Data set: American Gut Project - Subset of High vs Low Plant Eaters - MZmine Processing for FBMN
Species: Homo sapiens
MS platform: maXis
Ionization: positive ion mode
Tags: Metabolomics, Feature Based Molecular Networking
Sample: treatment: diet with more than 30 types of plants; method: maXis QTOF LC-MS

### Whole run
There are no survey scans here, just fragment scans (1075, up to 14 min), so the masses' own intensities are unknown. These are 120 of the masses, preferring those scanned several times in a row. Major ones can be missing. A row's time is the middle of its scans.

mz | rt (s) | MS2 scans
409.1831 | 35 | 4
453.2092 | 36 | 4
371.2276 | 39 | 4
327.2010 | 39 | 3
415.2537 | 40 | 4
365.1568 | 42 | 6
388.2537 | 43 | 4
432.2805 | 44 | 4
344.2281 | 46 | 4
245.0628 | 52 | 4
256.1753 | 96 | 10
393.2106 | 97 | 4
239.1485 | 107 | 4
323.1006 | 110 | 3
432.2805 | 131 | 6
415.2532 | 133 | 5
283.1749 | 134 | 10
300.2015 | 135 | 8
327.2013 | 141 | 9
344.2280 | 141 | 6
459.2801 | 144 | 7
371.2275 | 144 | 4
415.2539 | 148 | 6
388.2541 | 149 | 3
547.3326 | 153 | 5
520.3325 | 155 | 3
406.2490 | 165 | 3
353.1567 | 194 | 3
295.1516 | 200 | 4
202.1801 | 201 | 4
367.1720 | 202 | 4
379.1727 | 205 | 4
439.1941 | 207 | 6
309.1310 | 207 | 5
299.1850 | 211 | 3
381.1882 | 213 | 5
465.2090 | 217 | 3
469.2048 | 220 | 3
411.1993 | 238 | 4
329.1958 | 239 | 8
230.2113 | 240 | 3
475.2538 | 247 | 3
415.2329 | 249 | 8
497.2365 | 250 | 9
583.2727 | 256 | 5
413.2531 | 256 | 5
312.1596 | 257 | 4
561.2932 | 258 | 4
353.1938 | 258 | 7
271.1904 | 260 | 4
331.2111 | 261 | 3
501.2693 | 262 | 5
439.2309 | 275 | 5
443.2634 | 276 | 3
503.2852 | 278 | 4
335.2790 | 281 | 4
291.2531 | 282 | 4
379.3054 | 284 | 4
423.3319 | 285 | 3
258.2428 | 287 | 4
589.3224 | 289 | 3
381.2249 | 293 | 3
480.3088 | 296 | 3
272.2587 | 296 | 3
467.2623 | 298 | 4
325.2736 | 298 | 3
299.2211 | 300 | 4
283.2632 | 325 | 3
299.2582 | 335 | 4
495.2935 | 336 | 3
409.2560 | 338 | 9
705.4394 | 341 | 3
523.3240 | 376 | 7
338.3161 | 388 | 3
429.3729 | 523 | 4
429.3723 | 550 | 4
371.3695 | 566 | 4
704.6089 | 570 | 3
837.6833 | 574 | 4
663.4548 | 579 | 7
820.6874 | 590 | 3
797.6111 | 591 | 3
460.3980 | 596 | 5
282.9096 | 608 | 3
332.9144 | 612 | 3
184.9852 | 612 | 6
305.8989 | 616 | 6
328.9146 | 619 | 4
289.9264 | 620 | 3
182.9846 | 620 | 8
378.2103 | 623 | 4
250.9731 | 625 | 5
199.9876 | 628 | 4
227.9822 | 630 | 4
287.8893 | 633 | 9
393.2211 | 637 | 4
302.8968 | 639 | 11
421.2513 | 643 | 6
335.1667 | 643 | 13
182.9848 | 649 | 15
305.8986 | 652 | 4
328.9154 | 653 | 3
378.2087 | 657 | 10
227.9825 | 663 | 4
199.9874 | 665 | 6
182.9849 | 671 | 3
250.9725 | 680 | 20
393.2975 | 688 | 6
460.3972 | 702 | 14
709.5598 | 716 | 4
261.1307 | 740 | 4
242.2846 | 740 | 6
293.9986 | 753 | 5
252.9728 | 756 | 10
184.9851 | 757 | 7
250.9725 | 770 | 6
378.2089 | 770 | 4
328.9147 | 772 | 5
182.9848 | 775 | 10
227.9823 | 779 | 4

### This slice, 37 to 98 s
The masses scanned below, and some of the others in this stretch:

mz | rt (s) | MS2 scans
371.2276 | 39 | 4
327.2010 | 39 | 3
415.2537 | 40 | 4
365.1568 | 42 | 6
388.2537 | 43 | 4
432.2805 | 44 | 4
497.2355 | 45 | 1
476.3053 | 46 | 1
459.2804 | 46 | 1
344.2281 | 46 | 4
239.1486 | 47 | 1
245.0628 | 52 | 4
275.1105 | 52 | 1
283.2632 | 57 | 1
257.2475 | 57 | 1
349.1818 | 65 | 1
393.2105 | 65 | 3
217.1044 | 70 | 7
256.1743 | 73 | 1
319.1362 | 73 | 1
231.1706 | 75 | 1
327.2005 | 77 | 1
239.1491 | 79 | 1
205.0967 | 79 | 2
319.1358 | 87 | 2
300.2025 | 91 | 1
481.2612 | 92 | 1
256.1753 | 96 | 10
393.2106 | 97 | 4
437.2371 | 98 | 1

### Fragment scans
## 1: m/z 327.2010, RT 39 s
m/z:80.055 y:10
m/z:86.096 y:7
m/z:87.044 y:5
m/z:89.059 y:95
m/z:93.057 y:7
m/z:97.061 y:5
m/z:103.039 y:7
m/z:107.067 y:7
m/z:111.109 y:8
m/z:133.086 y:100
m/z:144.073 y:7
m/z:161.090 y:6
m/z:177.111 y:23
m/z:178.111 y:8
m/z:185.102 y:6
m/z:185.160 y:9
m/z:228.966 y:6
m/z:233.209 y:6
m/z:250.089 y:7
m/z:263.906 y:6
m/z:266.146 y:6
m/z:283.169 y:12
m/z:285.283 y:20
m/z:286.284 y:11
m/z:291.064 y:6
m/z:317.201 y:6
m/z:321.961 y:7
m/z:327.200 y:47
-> [M+H]+ of C14H30O8: heptaethylene glycol, OCCOCCOCCOCCOCCOCCOCCO. Estimated probability 1.00. Class: Organooxygen compounds.
Peak assignments: 327.200 = C14H31O8+ precursor; 177.111 = C8H17O4+ (piece *CCOCCOCCOCCO); 133.086 = C6H13O3+ (piece *CCOCCOCCO); 103.039 = C4H7O3+; 89.059 = C4H9O2+ (piece *CCOCCO); 87.044 = C4H7O2+
Ranked candidates for C14H30O8 [M+H]+: heptaethylene glycol, OCCOCCOCCOCCOCCOCCOCCO: 100%; not listed: 0%

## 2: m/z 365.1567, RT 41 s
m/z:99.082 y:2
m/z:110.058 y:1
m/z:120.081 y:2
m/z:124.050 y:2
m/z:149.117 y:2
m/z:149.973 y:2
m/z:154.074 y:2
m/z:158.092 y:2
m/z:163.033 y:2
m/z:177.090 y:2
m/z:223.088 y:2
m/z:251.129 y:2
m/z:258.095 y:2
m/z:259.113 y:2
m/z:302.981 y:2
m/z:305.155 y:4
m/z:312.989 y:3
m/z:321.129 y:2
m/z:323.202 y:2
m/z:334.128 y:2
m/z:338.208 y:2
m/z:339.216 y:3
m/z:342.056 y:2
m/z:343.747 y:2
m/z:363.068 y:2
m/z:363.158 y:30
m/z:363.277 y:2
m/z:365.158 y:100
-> Appears at about the same time as scan 1, and together they fit one molecule, C14H30O8, as [M+H]+ there and [M+K]+ here. Going by this scan only: Fragments with one fitting formula: 149.117 C7H17O3+, 120.081 C8H10N+. No confident formula. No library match.

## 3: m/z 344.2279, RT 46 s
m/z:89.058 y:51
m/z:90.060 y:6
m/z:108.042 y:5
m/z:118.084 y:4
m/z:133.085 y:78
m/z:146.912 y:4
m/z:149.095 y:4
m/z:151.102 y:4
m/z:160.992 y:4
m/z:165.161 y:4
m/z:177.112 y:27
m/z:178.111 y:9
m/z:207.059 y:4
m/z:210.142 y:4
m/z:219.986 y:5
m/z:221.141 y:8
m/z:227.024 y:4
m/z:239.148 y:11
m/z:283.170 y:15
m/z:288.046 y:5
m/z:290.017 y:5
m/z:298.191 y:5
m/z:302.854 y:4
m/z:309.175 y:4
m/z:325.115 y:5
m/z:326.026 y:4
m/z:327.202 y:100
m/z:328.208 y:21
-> Likely heptaethylene glycol, OCCOCCOCCOCCOCCOCCOCCO (C14H30O8, [M+NH4]+). This scan alone may not settle the call. Estimated probability 0.89.
Peak assignments: 327.202 = C14H31O8+ loss of NH3; 239.148 = C10H23O6+ (piece *OCCOCCOCCOCCOCCO); 133.085 = C6H13O3+ (piece *CCOCCOCCO)
Ranked candidates for C14H30O8 [M+NH4]+: heptaethylene glycol, OCCOCCOCCOCCOCCOCCOCCO: 89%; not listed: 11%

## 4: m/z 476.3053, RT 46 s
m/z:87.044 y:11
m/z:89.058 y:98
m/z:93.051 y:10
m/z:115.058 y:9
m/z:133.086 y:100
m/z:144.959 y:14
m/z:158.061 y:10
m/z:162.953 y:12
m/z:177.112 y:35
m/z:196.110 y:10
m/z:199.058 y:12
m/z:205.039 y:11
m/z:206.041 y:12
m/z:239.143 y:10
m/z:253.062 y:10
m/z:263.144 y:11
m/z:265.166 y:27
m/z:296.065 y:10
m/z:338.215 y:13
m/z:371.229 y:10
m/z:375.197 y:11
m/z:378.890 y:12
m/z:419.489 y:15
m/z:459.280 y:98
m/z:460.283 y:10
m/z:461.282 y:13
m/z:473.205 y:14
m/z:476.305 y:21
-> Likely decaethylene glycol, OCCOCCOCCOCCOCCOCCOCCOCCOCCOCCO (C20H42O11, [M+NH4]+). Estimated probability 0.83.
Peak assignments: 476.305 = C20H46NO11+ precursor; 459.280 = C20H43O11+ loss of NH3; 199.058 = C9H11O5+; 196.110 = C11H16O3+•; 177.112 = C8H17O4+ (piece *CCOCCOCCOCCO); 133.086 = C6H13O3+ (piece *CCOCCOCCO); 89.058 = C4H9O2+ (piece *CCOCCO); 87.044 = C4H7O2+
Ranked candidates for C20H42O11 [M+NH4]+: decaethylene glycol, OCCOCCOCCOCCOCCOCCOCCOCCOCCOCCO: 83%; not listed: 17%

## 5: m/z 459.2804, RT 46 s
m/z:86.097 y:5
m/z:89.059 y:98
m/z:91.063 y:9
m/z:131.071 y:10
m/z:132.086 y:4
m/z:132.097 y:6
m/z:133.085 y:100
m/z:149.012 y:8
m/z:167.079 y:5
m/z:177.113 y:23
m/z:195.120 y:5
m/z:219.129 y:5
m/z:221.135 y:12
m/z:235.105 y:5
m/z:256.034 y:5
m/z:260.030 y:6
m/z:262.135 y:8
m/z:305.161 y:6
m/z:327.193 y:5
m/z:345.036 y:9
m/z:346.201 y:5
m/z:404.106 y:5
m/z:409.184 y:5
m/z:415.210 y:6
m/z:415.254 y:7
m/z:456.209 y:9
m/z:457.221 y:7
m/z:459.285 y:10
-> Elutes with scan 4, and together they fit one molecule, C20H42O11, as [M+NH4]+ there and [M+H]+ here. Likely decaethylene glycol, OCCOCCOCCOCCOCCOCCOCCOCCOCCOCCO (C20H42O11, [M+H]+). Estimated probability 0.79.
Peak assignments: 415.254 = C18H39O10+ loss of C2H4O; 133.085 = C6H13O3+ (piece *CCOCCOCCO); 89.059 = C4H9O2+ (piece *CCOCCO)
Ranked candidates for C20H42O11 [M+H]+: decaethylene glycol, OCCOCCOCCOCCOCCOCCOCCOCCOCCOCCO: 79%; not listed: 21%

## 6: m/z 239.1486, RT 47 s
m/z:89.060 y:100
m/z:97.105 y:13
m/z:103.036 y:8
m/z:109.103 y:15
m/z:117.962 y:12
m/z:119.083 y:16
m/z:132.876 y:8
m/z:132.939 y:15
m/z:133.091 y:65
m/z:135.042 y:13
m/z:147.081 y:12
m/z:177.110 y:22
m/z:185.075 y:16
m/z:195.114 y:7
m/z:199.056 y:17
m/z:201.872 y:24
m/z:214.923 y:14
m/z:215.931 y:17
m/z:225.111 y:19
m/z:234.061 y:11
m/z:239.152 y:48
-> Tentatively pentaethylene glycol, OCCOCCOCCOCCOCCO (C10H22O6, [M+H]+). Much of the strong signal is not assigned to this ion.

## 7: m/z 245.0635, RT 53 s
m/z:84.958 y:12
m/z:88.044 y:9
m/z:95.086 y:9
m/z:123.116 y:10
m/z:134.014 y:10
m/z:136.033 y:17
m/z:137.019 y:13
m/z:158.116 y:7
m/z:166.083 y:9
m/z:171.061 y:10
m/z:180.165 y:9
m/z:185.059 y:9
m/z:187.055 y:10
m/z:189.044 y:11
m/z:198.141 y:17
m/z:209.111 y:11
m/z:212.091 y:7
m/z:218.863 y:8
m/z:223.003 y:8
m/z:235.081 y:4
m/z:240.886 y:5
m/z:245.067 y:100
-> No confident formula. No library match.

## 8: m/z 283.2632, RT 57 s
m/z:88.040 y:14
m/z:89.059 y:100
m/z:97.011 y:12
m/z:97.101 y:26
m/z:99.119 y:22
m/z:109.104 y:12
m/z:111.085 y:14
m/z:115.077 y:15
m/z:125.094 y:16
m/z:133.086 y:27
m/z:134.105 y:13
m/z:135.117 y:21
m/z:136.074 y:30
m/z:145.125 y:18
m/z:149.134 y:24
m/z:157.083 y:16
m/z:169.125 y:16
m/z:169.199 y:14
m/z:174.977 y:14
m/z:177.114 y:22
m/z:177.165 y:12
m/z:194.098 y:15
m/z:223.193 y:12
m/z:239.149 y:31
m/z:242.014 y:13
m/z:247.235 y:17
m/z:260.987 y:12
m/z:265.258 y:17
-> Composition C18H35O2+; not identified further. Much of the strong signal is not assigned to this ion.

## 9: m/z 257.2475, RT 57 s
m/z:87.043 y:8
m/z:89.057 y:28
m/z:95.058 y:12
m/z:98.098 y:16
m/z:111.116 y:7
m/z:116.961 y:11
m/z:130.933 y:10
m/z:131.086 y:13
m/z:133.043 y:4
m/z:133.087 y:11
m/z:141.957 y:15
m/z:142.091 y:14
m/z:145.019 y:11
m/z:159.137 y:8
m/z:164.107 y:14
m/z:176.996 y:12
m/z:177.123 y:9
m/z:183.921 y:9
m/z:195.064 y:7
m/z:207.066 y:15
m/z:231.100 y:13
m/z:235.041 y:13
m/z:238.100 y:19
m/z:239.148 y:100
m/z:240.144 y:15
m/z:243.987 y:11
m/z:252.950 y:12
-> Tentative composition C16H33O2+. Much of the strong signal is not assigned to this ion.

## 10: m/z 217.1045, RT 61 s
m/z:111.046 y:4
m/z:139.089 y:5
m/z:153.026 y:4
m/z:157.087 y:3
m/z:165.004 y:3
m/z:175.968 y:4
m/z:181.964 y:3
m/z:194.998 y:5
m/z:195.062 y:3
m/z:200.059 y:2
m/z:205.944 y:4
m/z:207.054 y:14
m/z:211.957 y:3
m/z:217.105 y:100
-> Tentative composition C9H14N4NaO+. This scan alone may not settle the call.

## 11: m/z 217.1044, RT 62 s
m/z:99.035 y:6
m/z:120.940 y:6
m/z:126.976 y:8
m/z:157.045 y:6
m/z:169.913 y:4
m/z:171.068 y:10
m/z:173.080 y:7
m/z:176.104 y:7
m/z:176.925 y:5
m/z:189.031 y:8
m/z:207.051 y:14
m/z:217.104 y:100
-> Tentative composition C9H14N4NaO+. This scan alone may not settle the call.

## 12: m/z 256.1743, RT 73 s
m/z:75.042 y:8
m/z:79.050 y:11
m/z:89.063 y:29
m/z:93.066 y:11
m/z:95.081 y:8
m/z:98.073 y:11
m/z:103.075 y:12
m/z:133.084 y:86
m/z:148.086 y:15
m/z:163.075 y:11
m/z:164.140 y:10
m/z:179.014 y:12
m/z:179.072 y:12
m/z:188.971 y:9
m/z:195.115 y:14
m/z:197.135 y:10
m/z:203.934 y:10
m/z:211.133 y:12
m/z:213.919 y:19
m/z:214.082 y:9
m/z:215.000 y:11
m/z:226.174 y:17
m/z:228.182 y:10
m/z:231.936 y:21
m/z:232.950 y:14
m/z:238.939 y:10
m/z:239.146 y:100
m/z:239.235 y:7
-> Tentative composition C10H26NO6+. This scan alone may not settle the call. Much of the strong signal is not assigned to this ion.

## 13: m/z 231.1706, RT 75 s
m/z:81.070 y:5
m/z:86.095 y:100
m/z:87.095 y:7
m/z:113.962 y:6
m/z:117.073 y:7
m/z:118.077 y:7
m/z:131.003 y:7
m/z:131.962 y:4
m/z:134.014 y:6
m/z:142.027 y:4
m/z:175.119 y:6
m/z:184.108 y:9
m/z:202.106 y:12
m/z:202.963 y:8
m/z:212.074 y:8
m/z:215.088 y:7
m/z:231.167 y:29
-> Likely formula C11H22N2O3 ([M+H]+, ion C11H23N2O3+). Estimated probability 0.89. Class: Carboxylic acids and derivatives.
Peak assignments: 231.167 = C11H23N2O3+ precursor; 86.095 = C5H12N+ loss of C6H11NO3; 81.070 = C6H9+ loss of C5H14N2O3

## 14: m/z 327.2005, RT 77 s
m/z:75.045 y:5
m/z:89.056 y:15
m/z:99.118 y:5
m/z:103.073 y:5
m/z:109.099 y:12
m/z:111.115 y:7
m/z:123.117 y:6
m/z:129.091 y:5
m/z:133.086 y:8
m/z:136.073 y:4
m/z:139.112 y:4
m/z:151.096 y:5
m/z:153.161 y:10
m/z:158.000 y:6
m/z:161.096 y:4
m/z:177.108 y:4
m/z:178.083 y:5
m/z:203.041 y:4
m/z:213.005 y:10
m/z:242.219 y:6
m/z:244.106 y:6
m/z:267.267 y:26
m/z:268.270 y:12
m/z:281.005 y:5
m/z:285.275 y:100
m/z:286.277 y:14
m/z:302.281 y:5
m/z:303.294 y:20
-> Tentative composition C14H31O8+. Much of the strong signal is not assigned to this ion.

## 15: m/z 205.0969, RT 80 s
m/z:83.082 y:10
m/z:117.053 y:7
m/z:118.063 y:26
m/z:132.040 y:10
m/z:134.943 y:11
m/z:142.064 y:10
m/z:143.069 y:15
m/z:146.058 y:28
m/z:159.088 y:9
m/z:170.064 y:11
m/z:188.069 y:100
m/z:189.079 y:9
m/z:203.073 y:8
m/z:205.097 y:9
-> Likely Tryptophan, NC(Cc1c[nH]c2ccccc12)C(=O)O (C11H12N2O2, [M+H]+). Estimated probability 0.79. Class: Indoles and derivatives. This scan alone may not settle the call.
Peak assignments: 205.097 = C11H13N2O2+ precursor; 188.069 = C11H10NO2+ loss of NH3; 146.058 = C9H8NO+ loss of C2H5NO; 142.064 = C10H8N+ loss of CH5NO2
Ranked candidates for C11H12N2O2 [M+H]+: Tryptophan, NC(Cc1c[nH]c2ccccc12)C(=O)O: 79%; not listed: 21%

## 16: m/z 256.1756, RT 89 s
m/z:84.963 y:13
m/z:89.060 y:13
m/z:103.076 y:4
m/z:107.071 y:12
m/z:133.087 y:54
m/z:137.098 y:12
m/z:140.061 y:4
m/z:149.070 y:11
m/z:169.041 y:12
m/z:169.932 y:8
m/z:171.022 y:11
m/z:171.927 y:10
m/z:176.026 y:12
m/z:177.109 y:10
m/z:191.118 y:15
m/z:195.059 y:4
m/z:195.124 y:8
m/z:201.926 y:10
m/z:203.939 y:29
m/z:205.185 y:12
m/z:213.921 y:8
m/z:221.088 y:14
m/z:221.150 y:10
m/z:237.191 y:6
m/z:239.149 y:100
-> Tentative composition C10H26NO6+. This ion alone may not settle the call.

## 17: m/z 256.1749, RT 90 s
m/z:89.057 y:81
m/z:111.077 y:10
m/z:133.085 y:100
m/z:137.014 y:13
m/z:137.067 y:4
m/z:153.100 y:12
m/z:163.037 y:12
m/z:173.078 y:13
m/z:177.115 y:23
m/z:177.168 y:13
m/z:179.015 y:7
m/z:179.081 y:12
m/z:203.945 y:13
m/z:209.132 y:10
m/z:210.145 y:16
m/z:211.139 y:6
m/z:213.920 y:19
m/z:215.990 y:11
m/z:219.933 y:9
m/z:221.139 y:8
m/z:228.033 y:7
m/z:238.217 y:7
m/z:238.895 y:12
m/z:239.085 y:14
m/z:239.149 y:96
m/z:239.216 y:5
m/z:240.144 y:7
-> Tentative composition C10H26NO6+.

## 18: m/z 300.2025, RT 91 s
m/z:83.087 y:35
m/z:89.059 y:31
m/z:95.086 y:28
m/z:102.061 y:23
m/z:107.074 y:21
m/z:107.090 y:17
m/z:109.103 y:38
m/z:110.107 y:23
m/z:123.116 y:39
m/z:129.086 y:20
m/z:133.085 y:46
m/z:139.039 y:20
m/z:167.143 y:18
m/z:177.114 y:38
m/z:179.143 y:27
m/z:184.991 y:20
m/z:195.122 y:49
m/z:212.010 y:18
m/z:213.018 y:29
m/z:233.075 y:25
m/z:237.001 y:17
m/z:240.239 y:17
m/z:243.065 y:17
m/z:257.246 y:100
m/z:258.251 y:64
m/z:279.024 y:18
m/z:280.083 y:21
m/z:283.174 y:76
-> Neutral losses: NH3 to 283.174. Fragments with one fitting formula: 167.143 C11H19O+, 123.116 C9H15+, 95.086 C7H11+, 89.059 C4H9O2+. No confident formula. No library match.

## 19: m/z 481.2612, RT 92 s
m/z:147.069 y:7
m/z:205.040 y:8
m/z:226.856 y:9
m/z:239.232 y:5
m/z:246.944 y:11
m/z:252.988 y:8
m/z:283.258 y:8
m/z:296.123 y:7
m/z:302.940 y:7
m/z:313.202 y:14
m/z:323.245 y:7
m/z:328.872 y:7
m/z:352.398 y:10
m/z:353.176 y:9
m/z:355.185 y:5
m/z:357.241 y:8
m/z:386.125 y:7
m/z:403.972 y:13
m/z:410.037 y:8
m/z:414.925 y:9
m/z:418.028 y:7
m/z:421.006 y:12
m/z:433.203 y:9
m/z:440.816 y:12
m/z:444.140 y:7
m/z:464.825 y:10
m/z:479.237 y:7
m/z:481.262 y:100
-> Tentative composition C20H42NaO11+. This ion alone may not settle the call.

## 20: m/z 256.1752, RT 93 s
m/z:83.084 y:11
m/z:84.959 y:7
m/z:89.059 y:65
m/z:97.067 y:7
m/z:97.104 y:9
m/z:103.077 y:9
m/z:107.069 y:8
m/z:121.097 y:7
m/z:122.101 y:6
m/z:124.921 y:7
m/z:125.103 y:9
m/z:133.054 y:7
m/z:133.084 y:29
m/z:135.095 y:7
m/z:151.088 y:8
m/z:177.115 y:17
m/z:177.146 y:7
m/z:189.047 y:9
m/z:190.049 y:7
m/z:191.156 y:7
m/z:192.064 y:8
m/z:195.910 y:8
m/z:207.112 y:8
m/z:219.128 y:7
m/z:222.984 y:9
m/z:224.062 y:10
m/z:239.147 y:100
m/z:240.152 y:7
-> Tentative composition C10H26NO6+. Estimated probability 0.83.
Peak assignments: 239.147 = C10H23O6+ loss of NH3; 133.084 = C6H13O3+; 107.069 = C4H11O3+ loss of C6H15NO3; 89.059 = C4H9O2+
Ranked candidates for C10H22O6 [M+NH4]+: pentaethylene glycol, OCCOCCOCCOCCOCCO: 15%; not listed: 85%

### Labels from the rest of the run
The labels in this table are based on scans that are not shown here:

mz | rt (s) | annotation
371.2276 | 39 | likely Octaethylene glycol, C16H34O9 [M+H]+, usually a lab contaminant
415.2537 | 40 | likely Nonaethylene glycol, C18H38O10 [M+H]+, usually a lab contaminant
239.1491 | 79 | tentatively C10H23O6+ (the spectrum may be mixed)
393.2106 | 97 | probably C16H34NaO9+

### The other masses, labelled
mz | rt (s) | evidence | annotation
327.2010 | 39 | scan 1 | heptaethylene glycol, C14H30O8 [M+H]+, usually a lab contaminant
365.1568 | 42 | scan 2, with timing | probably [M+K]+ of the molecule that gives 327.2010 (heptaethylene glycol), usually a lab contaminant
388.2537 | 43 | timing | probably [M+NH4]+ of the molecule that gives 371.2276 (likely Octaethylene glycol), usually a lab contaminant
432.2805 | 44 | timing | probably [M+NH4]+ of the molecule that gives 415.2537 (likely Nonaethylene glycol), usually a lab contaminant
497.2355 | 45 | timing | probably [M+K]+ of the molecule that gives 459.2804 (likely decaethylene glycol), usually a lab contaminant
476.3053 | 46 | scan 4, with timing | probably [M+NH4]+ of the molecule that gives 459.2804 (likely decaethylene glycol), usually a lab contaminant
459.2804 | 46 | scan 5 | likely decaethylene glycol, C20H42O11 [M+H]+, usually a lab contaminant
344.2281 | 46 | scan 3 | likely heptaethylene glycol, C14H30O8 [M+NH4]+, usually a lab contaminant
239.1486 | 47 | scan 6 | tentatively pentaethylene glycol, C10H22O6 [M+H]+ (the spectrum may be mixed), usually a lab contaminant
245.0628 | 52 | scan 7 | unassigned
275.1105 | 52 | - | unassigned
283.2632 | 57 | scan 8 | probably C18H35O2+ (the spectrum may be mixed)
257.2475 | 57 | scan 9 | tentatively C16H33O2+ (the spectrum may be mixed)
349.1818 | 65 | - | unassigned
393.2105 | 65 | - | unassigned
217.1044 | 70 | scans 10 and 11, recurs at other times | tentatively C9H14N4NaO+ (perhaps background, or a peak's tail)
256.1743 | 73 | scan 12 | tentatively C10H26NO6+ (the spectrum may be mixed), in a PEG-type series, so probably a contaminant
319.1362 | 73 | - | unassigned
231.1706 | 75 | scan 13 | probably C11H22N2O3 [M+H]+
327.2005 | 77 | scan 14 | tentatively C14H31O8+ (the spectrum may be mixed)
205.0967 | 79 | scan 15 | likely Tryptophan, C11H12N2O2 [M+H]+
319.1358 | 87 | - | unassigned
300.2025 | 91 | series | likely an ethoxylated polymer, in a series with steps of C2H4O
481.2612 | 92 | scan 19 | tentatively C20H42NaO11+
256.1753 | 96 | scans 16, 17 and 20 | tentatively C10H26NO6+, in a PEG-type series, so probably a contaminant
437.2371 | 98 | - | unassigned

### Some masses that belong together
- At 39 s, 2 masses probably come from one molecule, likely Octaethylene glycol (C16H34O9), usually a lab contaminant: 371.2276 [M+H]+ and 388.2537 [M+NH4]+.
- At 39 s, 2 masses probably come from one molecule, heptaethylene glycol (C14H30O8), usually a lab contaminant: 327.2010 [M+H]+ and 365.1568 [M+K]+.
- At 40 s, 2 masses probably come from one molecule, likely Nonaethylene glycol (C18H38O10), usually a lab contaminant: 415.2537 [M+H]+ and 432.2805 [M+NH4]+.
- At 46 s, 3 masses probably come from one molecule, likely decaethylene glycol (C20H42O11), usually a lab contaminant: 459.2804 [M+H]+, 476.3053 [M+NH4]+ and 497.2355 [M+K]+.